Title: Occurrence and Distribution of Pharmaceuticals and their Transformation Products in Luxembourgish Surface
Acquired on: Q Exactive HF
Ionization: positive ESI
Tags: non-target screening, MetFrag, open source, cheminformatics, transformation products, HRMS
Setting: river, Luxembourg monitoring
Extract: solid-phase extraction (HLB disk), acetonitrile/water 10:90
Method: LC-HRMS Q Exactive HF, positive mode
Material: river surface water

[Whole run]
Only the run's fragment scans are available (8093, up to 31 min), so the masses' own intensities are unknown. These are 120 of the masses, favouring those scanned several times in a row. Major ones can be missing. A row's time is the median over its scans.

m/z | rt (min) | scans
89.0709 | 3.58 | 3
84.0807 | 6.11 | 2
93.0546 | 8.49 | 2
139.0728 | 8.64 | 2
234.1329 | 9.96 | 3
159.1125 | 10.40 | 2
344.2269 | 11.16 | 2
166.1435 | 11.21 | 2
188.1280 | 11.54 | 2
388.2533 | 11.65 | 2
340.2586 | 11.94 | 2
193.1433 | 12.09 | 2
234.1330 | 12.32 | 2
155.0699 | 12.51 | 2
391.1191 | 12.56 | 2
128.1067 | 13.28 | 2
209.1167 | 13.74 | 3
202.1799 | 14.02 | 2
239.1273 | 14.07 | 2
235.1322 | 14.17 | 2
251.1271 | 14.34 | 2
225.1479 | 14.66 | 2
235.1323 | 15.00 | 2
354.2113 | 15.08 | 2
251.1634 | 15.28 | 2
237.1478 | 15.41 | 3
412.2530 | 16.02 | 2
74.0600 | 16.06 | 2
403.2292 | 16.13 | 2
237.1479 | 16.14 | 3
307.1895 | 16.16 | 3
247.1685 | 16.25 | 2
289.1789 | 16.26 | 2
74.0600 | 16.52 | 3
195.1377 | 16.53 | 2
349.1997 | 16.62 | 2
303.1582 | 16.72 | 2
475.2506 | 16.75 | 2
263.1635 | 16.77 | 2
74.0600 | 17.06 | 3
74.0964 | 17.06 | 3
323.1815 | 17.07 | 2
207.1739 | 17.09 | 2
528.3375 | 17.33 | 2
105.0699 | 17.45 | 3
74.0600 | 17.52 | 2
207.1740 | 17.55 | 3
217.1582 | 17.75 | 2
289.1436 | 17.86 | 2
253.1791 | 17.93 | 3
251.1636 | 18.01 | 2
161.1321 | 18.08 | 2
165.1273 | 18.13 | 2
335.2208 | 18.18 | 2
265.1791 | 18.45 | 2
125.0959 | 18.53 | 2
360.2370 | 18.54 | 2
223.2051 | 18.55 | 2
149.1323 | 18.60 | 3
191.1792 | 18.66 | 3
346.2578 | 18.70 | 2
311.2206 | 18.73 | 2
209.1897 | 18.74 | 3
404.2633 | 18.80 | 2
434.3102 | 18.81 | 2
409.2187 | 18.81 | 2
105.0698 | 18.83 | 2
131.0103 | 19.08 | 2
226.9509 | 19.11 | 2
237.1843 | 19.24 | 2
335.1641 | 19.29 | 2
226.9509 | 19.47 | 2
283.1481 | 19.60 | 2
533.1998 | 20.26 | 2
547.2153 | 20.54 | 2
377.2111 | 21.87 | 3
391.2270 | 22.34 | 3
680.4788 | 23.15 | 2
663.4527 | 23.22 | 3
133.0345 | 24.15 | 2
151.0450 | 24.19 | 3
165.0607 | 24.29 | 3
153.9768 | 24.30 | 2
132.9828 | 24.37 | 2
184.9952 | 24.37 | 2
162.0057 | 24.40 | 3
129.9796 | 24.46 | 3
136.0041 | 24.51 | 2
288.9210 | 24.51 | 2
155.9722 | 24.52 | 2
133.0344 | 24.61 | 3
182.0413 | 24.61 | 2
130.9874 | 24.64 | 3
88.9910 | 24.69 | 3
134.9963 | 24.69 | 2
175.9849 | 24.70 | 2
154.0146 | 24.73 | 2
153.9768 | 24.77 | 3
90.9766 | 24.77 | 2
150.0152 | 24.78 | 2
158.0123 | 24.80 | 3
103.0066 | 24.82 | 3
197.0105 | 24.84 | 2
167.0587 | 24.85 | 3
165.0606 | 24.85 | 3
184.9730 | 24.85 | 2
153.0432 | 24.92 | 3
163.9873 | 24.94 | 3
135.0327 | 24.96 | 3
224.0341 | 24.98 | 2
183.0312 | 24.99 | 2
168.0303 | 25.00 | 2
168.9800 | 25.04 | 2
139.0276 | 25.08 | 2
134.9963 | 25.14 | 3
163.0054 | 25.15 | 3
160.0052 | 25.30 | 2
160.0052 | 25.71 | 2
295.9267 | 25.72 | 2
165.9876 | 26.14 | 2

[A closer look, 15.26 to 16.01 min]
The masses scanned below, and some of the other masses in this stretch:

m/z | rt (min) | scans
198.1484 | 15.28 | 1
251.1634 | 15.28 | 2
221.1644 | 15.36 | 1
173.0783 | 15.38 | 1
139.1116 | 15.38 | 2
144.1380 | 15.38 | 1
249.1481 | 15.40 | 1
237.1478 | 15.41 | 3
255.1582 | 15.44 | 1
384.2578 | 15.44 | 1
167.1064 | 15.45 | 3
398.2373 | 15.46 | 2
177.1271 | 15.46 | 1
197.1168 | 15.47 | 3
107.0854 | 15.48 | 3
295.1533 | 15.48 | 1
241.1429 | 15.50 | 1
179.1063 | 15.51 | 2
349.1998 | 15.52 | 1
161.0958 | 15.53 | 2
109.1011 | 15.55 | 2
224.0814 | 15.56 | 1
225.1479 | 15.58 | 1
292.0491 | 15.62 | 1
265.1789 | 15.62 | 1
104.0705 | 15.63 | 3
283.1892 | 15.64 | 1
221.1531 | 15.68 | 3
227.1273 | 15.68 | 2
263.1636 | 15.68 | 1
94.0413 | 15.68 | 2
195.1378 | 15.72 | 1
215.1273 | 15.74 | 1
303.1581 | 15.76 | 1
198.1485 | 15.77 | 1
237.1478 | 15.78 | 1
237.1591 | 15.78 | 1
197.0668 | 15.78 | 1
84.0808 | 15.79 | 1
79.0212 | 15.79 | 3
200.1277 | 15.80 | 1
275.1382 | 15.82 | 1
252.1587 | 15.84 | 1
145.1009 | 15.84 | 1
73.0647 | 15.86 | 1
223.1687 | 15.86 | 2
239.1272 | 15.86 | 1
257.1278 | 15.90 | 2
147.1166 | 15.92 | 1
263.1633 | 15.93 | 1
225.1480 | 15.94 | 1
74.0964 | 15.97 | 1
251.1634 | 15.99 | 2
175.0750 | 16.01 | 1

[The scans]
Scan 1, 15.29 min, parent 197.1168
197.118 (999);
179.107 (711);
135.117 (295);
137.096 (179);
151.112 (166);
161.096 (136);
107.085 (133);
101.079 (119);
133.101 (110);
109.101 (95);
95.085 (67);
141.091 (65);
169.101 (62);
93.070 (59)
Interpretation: Tentatively Loliolide, CC1(C)CC(O)CC2(C)OC(=O)C=C12 (C11H16O3, [M+H]+). Estimated probability 0.67. Class: Benzofurans.
Ranked candidates for C11H16O3 [M+H]+:
0.67 Loliolide, CC1(C)CC(O)CC2(C)OC(=O)C=C12
0.33 something else
Annotated peaks:
m/z 197.118 C11H17O3+ (precursor)
m/z 179.107 C11H15O2+ (loss of H2O)
m/z 161.096 C11H13O+ (loss of 2 H2O)
m/z 151.112 C10H15O+ (loss of CH2O2)
m/z 141.091 C8H13O2+ (loss of C3H4O)
m/z 137.096 C9H13O+ (loss of C2H4O2)
m/z 135.117 C10H15+ (loss of CH2O3)
m/z 133.101 C10H13+ (loss of CH2O2 + H2O)
m/z 109.101 C8H13+ (loss of C3H4O3)
m/z 107.085 C8H11+ (loss of C3H6O3)
m/z 95.085 C7H11+
m/z 93.070 C7H9+

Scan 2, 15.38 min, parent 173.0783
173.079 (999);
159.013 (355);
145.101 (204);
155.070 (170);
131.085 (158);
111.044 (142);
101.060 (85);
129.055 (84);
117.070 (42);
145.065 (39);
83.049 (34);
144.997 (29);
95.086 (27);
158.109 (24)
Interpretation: Tentative composition C6H14NaO4+. The call may need more than this one scan.

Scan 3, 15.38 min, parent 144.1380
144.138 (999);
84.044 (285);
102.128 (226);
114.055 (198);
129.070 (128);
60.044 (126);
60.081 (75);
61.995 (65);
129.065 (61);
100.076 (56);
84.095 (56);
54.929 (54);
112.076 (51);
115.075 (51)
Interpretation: C8H18NO+; most likely C8H17NO as [M+H]+. No structure assigned.

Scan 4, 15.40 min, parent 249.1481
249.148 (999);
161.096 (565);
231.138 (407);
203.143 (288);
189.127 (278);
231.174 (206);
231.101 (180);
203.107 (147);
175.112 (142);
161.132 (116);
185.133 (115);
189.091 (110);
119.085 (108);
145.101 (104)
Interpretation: C15H21O3+; most likely C15H20O3 as [M+H]+. No structure assigned. Estimated probability 0.95. Class: Prenol lipids.
Annotated peaks:
m/z 249.148 C15H21O3+ (precursor)
m/z 231.138 C15H19O2+ (loss of H2O)
m/z 203.143 C14H19O+ (loss of CH2O2)
m/z 203.107 C13H15O2+ (loss of C2H6O)
m/z 189.127 C13H17O+ (loss of C2H4O2)
m/z 189.091 C12H13O2+ (loss of C3H8O)
m/z 185.133 C14H17+ (loss of CH2O2 + H2O)
m/z 175.112 C12H15O+ (loss of C3H6O2)
m/z 161.132 C12H17+ (loss of C3H4O3)
m/z 161.096 C11H13O+ (loss of C4H8O2)
m/z 145.101 C11H13+
m/z 119.085 C9H11+

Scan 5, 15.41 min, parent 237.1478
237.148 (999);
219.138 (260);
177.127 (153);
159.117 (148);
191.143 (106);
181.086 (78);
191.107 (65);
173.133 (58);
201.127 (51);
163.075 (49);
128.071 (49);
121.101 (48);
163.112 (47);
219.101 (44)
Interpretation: C14H21O3+; most likely C14H20O3 as [M+H]+. No structure assigned. Estimated probability 0.76.
Annotated peaks:
m/z 237.148 C14H21O3+ (precursor)
m/z 219.138 C14H19O2+ (loss of H2O)
m/z 201.127 C14H17O+ (loss of 2 H2O)
m/z 191.143 C13H19O+ (loss of CH2O2)
m/z 191.107 C12H15O2+ (loss of C2H6O)
m/z 181.086 C10H13O3+ (loss of C4H8)
m/z 177.127 C12H17O+ (loss of C2H4O2)
m/z 173.133 C13H17+ (loss of CH2O2 + H2O)
m/z 163.112 C11H15O+ (loss of C3H6O2)
m/z 163.075 C10H11O2+ (loss of C4H10O)
m/z 159.117 C12H15+ (loss of C2H6O3)
m/z 121.101 C9H13+

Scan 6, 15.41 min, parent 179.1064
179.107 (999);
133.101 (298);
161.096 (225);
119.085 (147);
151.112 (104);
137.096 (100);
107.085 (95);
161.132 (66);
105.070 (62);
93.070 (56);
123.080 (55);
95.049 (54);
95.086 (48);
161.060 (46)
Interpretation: Ion formula C11H15O2+; adduct and structure open. Estimated probability 1.00.
Annotated peaks:
m/z 179.107 C11H15O2+ (precursor)
m/z 161.096 C11H13O+ (loss of H2O)
m/z 151.112 C10H15O+ (loss of CO)
m/z 137.096 C9H13O+ (loss of C2H2O)
m/z 133.101 C10H13+ (loss of CH2O2)
m/z 123.080 C8H11O+ (loss of C3H4O)
m/z 119.085 C9H11+ (loss of C2H4O2)
m/z 107.085 C8H11+ (loss of C3H4O2)
m/z 105.070 C8H9+ (loss of C3H6O2)
m/z 95.086 C7H11+ (loss of C4H4O2)
m/z 95.049 C6H7O+ (loss of C5H8O)
m/z 93.070 C7H9+ (loss of C4H6O2)

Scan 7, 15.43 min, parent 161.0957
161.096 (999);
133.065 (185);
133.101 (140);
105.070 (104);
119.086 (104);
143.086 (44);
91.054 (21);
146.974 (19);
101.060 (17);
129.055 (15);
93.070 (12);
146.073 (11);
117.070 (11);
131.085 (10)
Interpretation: Ion formula C11H13O+; adduct and structure open. Estimated probability 0.99.
Annotated peaks:
m/z 161.096 C11H13O+ (precursor)
m/z 143.086 C11H11+ (loss of H2O)
m/z 133.101 C10H13+ (loss of CO)
m/z 133.065 C9H9O+ (loss of C2H4)
m/z 131.085 C10H11+ (loss of CH2O)
m/z 119.086 C9H11+ (loss of C2H2O)
m/z 117.070 C9H9+ (loss of C2H4O)
m/z 105.070 C8H9+ (loss of C3H4O)
m/z 93.070 C7H9+ (loss of C4H4O)
m/z 91.054 C7H7+ (loss of C4H6O)

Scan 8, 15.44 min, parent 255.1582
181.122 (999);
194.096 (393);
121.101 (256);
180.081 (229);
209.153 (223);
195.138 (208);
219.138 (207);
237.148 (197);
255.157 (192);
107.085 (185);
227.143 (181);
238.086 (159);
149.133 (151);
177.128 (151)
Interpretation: Tentative composition C14H23O4+. Estimated probability 0.54.
Annotated peaks:
m/z 255.157 C14H23O4+ (precursor)
m/z 237.148 C14H21O3+ (loss of H2O)
m/z 219.138 C14H19O2+ (loss of 2 H2O)
m/z 209.153 C13H21O2+ (loss of CH2O2)
m/z 195.138 C12H19O2+ (loss of C2H4O2)
m/z 181.122 C11H17O2+ (loss of C3H6O2)
m/z 177.128 C12H17O+ (loss of C2H6O3)
m/z 149.133 C11H17+
m/z 121.101 C9H13+
m/z 107.085 C8H11+

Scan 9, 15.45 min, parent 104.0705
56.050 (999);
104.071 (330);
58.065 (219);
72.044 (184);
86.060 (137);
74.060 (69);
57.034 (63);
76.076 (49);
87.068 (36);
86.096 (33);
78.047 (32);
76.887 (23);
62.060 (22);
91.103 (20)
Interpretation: Ion formula C4H10NO2+; adduct and structure open. Possibly formed in the source. Estimated probability 1.00.
Annotated peaks:
m/z 104.071 C4H10NO2+ (precursor)
m/z 86.060 C4H8NO+ (loss of H2O)
m/z 76.076 C3H10NO+ (loss of CO)
m/z 74.060 C3H8NO+ (loss of CH2O)
m/z 72.044 C3H6NO+ (loss of CH4O)
m/z 58.065 C3H8N+ (loss of CH2O2)
m/z 57.034 C3H5O+ (loss of CH5NO)
m/z 56.050 C3H6N+ (loss of CH4O2)

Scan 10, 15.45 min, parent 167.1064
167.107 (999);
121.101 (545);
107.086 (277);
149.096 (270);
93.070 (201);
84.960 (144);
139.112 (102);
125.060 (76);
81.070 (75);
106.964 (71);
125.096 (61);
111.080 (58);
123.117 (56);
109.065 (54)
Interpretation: C10H15O2+; most likely C10H14O2 as [M+H]+. No structure assigned. Estimated probability 0.78.
Annotated peaks:
m/z 167.107 C10H15O2+ (precursor)
m/z 149.096 C10H13O+ (loss of H2O)
m/z 139.112 C9H15O+ (loss of CO)
m/z 125.096 C8H13O+ (loss of C2H2O)
m/z 125.060 C7H9O2+ (loss of C3H6)
m/z 123.117 C9H15+ (loss of CO2)
m/z 121.101 C9H13+ (loss of CH2O2)
m/z 111.080 C7H11O+ (loss of C3H4O)
m/z 109.065 C7H9O+ (loss of C3H6O)
m/z 107.086 C8H11+ (loss of C2H4O2)
m/z 93.070 C7H9+ (loss of C3H6O2)
m/z 81.070 C6H9+ (loss of C4H6O2)

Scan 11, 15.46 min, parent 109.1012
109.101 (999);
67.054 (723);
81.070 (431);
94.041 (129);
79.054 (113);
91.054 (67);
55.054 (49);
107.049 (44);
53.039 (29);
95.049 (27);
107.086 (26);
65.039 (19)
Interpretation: Ion formula C8H13+; adduct and structure open. Estimated probability 1.00.
Annotated peaks:
m/z 109.101 C8H13+ (precursor)
m/z 81.070 C6H9+ (loss of C2H4)
m/z 79.054 C6H7+ (loss of C2H6)
m/z 67.054 C5H7+ (loss of C3H6)
m/z 55.054 C4H7+ (loss of C4H6)

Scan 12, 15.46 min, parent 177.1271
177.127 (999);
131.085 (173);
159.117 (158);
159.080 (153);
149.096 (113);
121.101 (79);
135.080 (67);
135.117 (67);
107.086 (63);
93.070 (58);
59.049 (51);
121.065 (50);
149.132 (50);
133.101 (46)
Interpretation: Ion formula C12H17O+; adduct and structure open. Estimated probability 1.00.
Annotated peaks:
m/z 177.127 C12H17O+ (precursor)
m/z 159.117 C12H15+ (loss of H2O)
m/z 149.132 C11H17+ (loss of CO)
m/z 149.096 C10H13O+ (loss of C2H4)
m/z 135.117 C10H15+ (loss of C2H2O)
m/z 135.080 C9H11O+ (loss of C3H6)
m/z 133.101 C10H13+ (loss of C2H4O)
m/z 131.085 C10H11+ (loss of C2H6O)
m/z 121.101 C9H13+ (loss of C3H4O)
m/z 121.065 C8H9O+ (loss of C4H8)
m/z 107.086 C8H11+ (loss of C4H6O)
m/z 93.070 C7H9+ (loss of C5H8O)
m/z 59.049 C3H7O+

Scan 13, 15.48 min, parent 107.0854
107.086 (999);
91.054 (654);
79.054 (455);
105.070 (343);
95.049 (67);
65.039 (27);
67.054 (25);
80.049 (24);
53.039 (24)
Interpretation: Ion formula C8H11+; adduct and structure open. Estimated probability 1.00.
Annotated peaks:
m/z 107.086 C8H11+ (precursor)
m/z 91.054 C7H7+ (loss of CH4)
m/z 79.054 C6H7+ (loss of C2H4)
m/z 65.039 C5H5+ (loss of C3H6)

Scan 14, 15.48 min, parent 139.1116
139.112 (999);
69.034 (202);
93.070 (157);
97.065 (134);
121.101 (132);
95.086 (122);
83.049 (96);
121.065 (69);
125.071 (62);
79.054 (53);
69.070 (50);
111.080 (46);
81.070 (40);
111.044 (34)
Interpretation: Ion formula C9H15O+; adduct and structure open. Estimated probability 0.99.
Annotated peaks:
m/z 139.112 C9H15O+ (precursor)
m/z 121.101 C9H13+ (loss of H2O)
m/z 111.080 C7H11O+ (loss of C2H4)
m/z 97.065 C6H9O+ (loss of C3H6)
m/z 95.086 C7H11+ (loss of C2H4O)
m/z 93.070 C7H9+ (loss of C2H6O)
m/z 83.049 C5H7O+ (loss of C4H8)
m/z 81.070 C6H9+ (loss of C3H6O)
m/z 79.054 C6H7+ (loss of C3H8O)
m/z 69.070 C5H9+ (loss of C4H6O)
m/z 69.034 C4H5O+ (loss of C5H10)

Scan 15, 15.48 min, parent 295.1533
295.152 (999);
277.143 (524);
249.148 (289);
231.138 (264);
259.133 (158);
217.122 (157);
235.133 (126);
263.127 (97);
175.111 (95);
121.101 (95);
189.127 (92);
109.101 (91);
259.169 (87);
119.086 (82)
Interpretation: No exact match. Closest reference: artemisinin, CC1CCC2C(C)C(=O)OC3OC4(C)CCC1C32OO4 ([M+H-H2O]+ 265.1434), shifted by +30.0106 (+CH2O). (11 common, 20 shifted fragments) That gives C16H23O5+. The formula is firmer than the structure.
Annotated peaks:
m/z 295.152 C16H23O5+ (precursor)
m/z 277.143 C16H21O4+ (loss of H2O)
m/z 259.133 C16H19O3+ (loss of 2 H2O)
m/z 249.148 C15H21O3+ (loss of CH2O2)
m/z 235.133 C14H19O3+ (loss of C2H4O2)
m/z 231.138 C15H19O2+ (loss of CH2O2 + H2O)
m/z 217.122 C14H17O2+ (loss of C2H6O3)
m/z 189.127 C13H17O+
m/z 175.111 C12H15O+
m/z 121.101 C9H13+
m/z 119.086 C9H11+

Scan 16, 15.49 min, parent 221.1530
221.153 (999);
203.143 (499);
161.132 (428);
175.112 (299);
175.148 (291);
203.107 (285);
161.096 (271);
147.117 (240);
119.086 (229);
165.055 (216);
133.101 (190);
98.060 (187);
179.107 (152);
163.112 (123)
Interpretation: Ion formula C14H21O2+; adduct and structure open. Estimated probability 1.00.
Annotated peaks:
m/z 221.153 C14H21O2+ (precursor)
m/z 203.143 C14H19O+ (loss of H2O)
m/z 179.107 C11H15O2+ (loss of C3H6)
m/z 175.148 C13H19+ (loss of CH2O2)
m/z 175.112 C12H15O+ (loss of C2H6O)
m/z 163.112 C11H15O+ (loss of C3H6O)
m/z 161.132 C12H17+ (loss of C2H4O2)
m/z 161.096 C11H13O+ (loss of C3H8O)
m/z 147.117 C11H15+ (loss of C3H6O2)
m/z 133.101 C10H13+ (loss of C4H8O2)
m/z 119.086 C9H11+

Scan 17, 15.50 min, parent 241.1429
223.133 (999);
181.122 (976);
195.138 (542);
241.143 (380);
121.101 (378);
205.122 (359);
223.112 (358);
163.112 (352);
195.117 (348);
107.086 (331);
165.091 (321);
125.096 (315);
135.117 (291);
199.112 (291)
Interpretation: C13H21O4+; most likely C13H20O4 as [M+H]+. No structure assigned. Estimated probability 0.72.
Annotated peaks:
m/z 241.143 C13H21O4+ (precursor)
m/z 223.133 C13H19O3+ (loss of H2O)
m/z 205.122 C13H17O2+ (loss of 2 H2O)
m/z 195.138 C12H19O2+ (loss of CH2O2)
m/z 181.122 C11H17O2+ (loss of C2H4O2)
m/z 165.091 C10H13O2+ (loss of C3H8O2)
m/z 163.112 C11H15O+ (loss of C2H6O3)
m/z 135.117 C10H15+
m/z 125.096 C8H13O+
m/z 121.101 C9H13+
m/z 107.086 C8H11+

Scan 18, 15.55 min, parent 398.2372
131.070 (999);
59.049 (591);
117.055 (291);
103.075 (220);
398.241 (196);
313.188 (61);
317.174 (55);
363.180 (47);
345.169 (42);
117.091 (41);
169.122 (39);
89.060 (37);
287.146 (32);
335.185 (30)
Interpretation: C17H36NO9+; most likely C17H32O9 as [M+NH4]+. No structure assigned. Estimated probability 0.92. Class: Carboxylic acids and derivatives.
Annotated peaks:
m/z 398.241 C17H36NO9+ (precursor)
m/z 131.070 C6H11O3+
m/z 117.091 C6H13O2+
m/z 117.055 C5H9O3+
m/z 103.075 C5H11O2+
m/z 59.049 C3H7O+

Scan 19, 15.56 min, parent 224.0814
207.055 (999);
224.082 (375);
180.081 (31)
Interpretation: [M+H]+ of C13H9N3O; a weak lead is phenazine-1-carboxamide, NC(=O)c1cccc2nc3ccccc3nc12 or something close to it. Estimated probability 0.53.
Ranked candidates for C13H9N3O [M+H]+:
0.22 phenazine-1-carboxamide, NC(=O)c1cccc2nc3ccccc3nc12
0.78 something else
Annotated peaks:
m/z 224.082 C13H10N3O+ (precursor)
m/z 207.055 C13H7N2O+ (loss of NH3)

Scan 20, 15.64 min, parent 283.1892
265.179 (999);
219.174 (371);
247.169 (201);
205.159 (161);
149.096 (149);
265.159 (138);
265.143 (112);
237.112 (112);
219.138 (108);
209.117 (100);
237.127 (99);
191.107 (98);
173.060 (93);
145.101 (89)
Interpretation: Tentative composition C16H27O4+. Estimated probability 0.77.
Annotated peaks:
m/z 265.179 C16H25O3+ (loss of H2O)
m/z 247.169 C16H23O2+ (loss of 2 H2O)
m/z 219.174 C15H23O+ (loss of CH2O2 + H2O)
m/z 219.138 C14H19O2+
m/z 209.117 C12H17O3+ (loss of C4H10O)
m/z 205.159 C14H21O+ (loss of C2H6O3)
m/z 149.096 C10H13O+
m/z 145.101 C11H13+

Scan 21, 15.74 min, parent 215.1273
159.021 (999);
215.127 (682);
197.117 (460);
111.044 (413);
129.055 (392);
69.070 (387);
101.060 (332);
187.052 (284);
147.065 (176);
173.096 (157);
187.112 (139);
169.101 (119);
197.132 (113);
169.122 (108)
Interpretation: Tentative composition C11H19O4+. Estimated probability 0.76.
Annotated peaks:
m/z 215.127 C11H19O4+ (precursor)
m/z 197.117 C11H17O3+ (loss of H2O)
m/z 169.122 C10H17O2+ (loss of CH2O2)
m/z 147.065 C6H11O4+ (loss of C5H8)
m/z 129.055 C6H9O3+ (loss of C5H10O)
m/z 111.044 C6H7O2+
m/z 101.060 C5H9O2+
m/z 69.070 C5H9+

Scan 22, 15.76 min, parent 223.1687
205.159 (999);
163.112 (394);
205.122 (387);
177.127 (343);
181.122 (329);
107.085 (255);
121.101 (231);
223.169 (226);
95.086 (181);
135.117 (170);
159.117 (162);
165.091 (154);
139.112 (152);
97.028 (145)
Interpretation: C14H23O2+; most likely C14H22O2 as [M+H]+. No structure assigned. Estimated probability 0.82.
Annotated peaks:
m/z 223.169 C14H23O2+ (precursor)
m/z 205.159 C14H21O+ (loss of H2O)
m/z 181.122 C11H17O2+ (loss of C3H6)
m/z 177.127 C12H17O+ (loss of C2H6O)
m/z 165.091 C10H13O2+ (loss of C4H10)
m/z 163.112 C11H15O+ (loss of C3H8O)
m/z 159.117 C12H15+
m/z 139.112 C9H15O+ (loss of C5H8O)
m/z 135.117 C10H15+ (loss of C4H8O2)
m/z 121.101 C9H13+
m/z 107.085 C8H11+
m/z 97.028 C5H5O2+
m/z 95.086 C7H11+

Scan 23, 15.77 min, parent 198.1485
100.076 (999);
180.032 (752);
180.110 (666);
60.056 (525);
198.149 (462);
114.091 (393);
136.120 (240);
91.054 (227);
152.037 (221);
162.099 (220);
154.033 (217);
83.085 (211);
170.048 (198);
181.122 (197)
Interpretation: C11H20NO2+; most likely C11H19NO2 as [M+H]+. No structure assigned.

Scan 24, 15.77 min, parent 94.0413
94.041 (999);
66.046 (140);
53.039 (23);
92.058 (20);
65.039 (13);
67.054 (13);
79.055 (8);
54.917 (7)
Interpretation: Losses from the precursor: CO to 66.046. Low-mass fragments fit 65.039 C5H5+, 53.039 C4H5+.

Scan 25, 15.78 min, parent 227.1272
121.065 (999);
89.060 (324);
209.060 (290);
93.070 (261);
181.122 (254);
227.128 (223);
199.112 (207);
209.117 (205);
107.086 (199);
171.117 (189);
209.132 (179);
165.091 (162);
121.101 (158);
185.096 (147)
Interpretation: Tentatively 2-[2-(2-phenoxyethoxy)ethoxy]ethanol, OCCOCCOCCOc1ccccc1 (C12H18O4, [M+H]+). Estimated probability 0.55.
Ranked candidates for C12H18O4 [M+H]+:
0.55 2-[2-(2-phenoxyethoxy)ethoxy]ethanol, OCCOCCOCCOc1ccccc1
0.05 2-[1-(2-phenoxyethoxy)ethoxy]ethanol, CC(OCCO)OCCOc1ccccc1
0.40 something else
Annotated peaks:
m/z 227.128 C12H19O4+ (precursor)
m/z 209.117 C12H17O3+ (loss of H2O)
m/z 181.122 C11H17O2+ (loss of CH2O2)
m/z 165.091 C10H13O2+ (loss of C2H6O2)
m/z 121.101 C9H13+
m/z 121.065 C8H9O+
m/z 107.086 C8H11+
m/z 93.070 C7H9+
m/z 89.060 C4H9O2+

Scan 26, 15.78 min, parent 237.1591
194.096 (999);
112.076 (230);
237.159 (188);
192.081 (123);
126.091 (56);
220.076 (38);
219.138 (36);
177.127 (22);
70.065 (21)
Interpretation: Low-mass fragments fit 126.091 C7H12NO+, 112.076 C6H10NO+.

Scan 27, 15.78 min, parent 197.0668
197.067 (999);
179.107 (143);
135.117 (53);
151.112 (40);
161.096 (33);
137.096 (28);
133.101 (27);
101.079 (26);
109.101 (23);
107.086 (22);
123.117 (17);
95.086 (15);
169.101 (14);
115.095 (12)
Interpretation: Unknown.

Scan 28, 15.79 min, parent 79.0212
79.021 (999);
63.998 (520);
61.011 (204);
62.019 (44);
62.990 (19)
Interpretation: C2H6OS, seen as [M+H]+; assigned to Dimethyl sulfoxide, C[S+](C)[O-]. Estimated probability 0.90.
Ranked candidates for C2H6OS [M+H]+:
0.90 Dimethyl sulfoxide, C[S+](C)[O-]
0.10 something else
Annotated peaks:
m/z 79.021 C2H7OS+ (precursor)
m/z 61.011 C2H5S+ (loss of H2O)

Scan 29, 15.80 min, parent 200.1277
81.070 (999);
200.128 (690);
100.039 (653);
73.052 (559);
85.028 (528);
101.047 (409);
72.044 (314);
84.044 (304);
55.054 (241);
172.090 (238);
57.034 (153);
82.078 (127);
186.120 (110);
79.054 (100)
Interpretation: Tentative composition C10H18NO3+. Estimated probability 0.89.
Annotated peaks:
m/z 200.128 C10H18NO3+ (precursor)
m/z 100.039 C4H6NO2+
m/z 85.028 C4H5O2+
m/z 84.044 C4H6NO+
m/z 81.070 C6H9+
m/z 79.054 C6H7+
m/z 72.044 C3H6NO+
m/z 57.034 C3H5O+
m/z 55.054 C4H7+

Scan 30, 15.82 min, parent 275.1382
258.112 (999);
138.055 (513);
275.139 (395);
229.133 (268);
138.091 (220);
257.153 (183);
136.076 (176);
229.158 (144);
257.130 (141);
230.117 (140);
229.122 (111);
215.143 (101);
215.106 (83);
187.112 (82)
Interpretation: Tentative composition C15H19N2O3+. This ion alone may not settle the call. Estimated probability 0.82.
Annotated peaks:
m/z 275.139 C15H19N2O3+ (precursor)
m/z 258.112 C15H16NO3+ (loss of NH3)
m/z 230.117 C14H16NO2+ (loss of CH3NO)
m/z 229.133 C14H17N2O+ (loss of CH2O2)
m/z 215.106 C14H15O2+ (loss of CH4N2O)
m/z 187.112 C13H15O+ (loss of C2H4N2O2)
m/z 138.091 C8H12NO+
m/z 138.055 C7H8NO2+
m/z 136.076 C8H10NO+

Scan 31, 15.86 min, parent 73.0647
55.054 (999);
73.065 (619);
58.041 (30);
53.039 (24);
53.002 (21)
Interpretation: C4H9O+; most likely C4H8O as [M+H]+. No structure assigned. Estimated probability 0.95. Class: Organooxygen compounds.
Ranked candidates for C4H8O [M+H]+:
0.47 Butanone, CCC(C)=O
0.11 2-methylpropanal, CC(C)C=O
0.42 something else
Annotated peaks:
m/z 73.065 C4H9O+ (precursor)
m/z 55.054 C4H7+ (loss of H2O)

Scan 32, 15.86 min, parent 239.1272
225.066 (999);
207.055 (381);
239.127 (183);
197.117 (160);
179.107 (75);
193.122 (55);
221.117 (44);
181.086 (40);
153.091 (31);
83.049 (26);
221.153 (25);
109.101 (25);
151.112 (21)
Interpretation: Ion formula C13H19O4+; adduct and structure open. This scan alone may not settle the call. Some main peaks are unassigned, so the spectrum may be mixed.

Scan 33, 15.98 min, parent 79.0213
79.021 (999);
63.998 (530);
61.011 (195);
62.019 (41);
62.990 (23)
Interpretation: C2H6OS, seen as [M+H]+; assigned to Dimethyl sulfoxide, C[S+](C)[O-]. Estimated probability 0.90.
Ranked candidates for C2H6OS [M+H]+:
0.90 Dimethyl sulfoxide, C[S+](C)[O-]
0.10 something else
Annotated peaks:
m/z 79.021 C2H7OS+ (precursor)
m/z 62.990 CH3OS+ (loss of CH4)
m/z 61.011 C2H5S+ (loss of H2O)

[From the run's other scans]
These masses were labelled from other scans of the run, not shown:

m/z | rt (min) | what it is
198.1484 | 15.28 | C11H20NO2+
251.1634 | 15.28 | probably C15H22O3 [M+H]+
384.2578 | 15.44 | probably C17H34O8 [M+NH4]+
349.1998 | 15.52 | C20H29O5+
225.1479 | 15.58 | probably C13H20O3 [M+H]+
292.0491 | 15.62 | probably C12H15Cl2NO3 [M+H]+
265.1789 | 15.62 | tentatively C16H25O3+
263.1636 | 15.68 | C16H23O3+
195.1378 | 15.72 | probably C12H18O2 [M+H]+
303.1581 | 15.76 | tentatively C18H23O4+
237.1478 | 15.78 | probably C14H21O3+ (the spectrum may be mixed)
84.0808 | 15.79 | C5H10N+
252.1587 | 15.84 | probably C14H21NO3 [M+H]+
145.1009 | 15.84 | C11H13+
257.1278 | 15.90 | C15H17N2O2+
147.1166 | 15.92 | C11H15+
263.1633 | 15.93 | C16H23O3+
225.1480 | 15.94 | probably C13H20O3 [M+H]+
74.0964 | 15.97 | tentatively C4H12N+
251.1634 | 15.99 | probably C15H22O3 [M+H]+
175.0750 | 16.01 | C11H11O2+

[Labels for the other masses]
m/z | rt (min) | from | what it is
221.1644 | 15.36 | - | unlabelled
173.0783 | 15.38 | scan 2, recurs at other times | tentatively C6H14NaO4+ (perhaps background, or a peak's tail)
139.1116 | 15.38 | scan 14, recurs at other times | C9H15O+ (perhaps background, or a peak's tail)
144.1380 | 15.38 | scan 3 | probably C8H17NO [M+H]+
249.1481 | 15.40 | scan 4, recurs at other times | probably C15H20O3 [M+H]+ (perhaps background, or a peak's tail)
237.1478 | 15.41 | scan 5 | probably C14H20O3 [M+H]+
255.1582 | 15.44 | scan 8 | tentatively C14H23O4+
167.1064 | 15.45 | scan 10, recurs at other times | probably C10H14O2 [M+H]+ (perhaps background, or a peak's tail)
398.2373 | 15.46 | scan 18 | probably C17H32O9 [M+NH4]+
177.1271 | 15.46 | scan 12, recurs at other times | C12H17O+ (perhaps background, or a peak's tail)
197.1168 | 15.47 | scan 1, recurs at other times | tentatively Loliolide, C11H16O3 [M+H]+ (perhaps background, or a peak's tail)
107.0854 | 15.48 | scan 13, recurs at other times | C8H11+ (perhaps background, or a peak's tail)
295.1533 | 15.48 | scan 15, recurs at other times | C16H23O5+ (perhaps background, or a peak's tail)
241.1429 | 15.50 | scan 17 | probably C13H20O4 [M+H]+
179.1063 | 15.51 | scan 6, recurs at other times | C11H15O2+ (perhaps background, or a peak's tail)
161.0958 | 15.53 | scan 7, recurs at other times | C11H13O+ (perhaps background, or a peak's tail)
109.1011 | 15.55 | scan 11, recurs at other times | C8H13+ (perhaps background, or a peak's tail)
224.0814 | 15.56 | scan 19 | tentatively phenazine-1-carboxamide or an isomer, C13H9N3O [M+H]+
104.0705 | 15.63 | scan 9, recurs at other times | C4H10NO2+ (perhaps background, or a peak's tail)
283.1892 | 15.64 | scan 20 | tentatively C16H27O4+
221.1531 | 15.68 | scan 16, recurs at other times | C14H21O2+ (perhaps background, or a peak's tail)
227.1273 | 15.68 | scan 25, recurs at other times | tentatively 2-[2-(2-phenoxyethoxy)ethoxy]ethanol, C12H18O4 [M+H]+, usually a lab contaminant (perhaps background, or a peak's tail)
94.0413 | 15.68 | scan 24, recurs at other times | unlabelled (perhaps background, or a peak's tail)
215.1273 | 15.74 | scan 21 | tentatively C11H19O4+
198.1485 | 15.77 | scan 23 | probably C11H19NO2 [M+H]+
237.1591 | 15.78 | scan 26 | unlabelled
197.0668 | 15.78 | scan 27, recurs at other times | unlabelled (perhaps background, or a peak's tail)
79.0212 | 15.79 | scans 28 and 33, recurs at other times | Dimethyl sulfoxide, C2H6OS [M+H]+, usually a lab contaminant (perhaps background, or a peak's tail)
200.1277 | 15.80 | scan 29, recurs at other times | tentatively C10H18NO3+ (perhaps background, or a peak's tail)
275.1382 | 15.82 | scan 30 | tentatively C15H19N2O3+
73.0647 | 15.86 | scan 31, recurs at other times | probably C4H8O [M+H]+ (perhaps background, or a peak's tail)
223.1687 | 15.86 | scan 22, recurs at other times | probably C14H22O2 [M+H]+ (perhaps background, or a peak's tail)
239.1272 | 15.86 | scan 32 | probably C13H19O4+ (the spectrum may be mixed)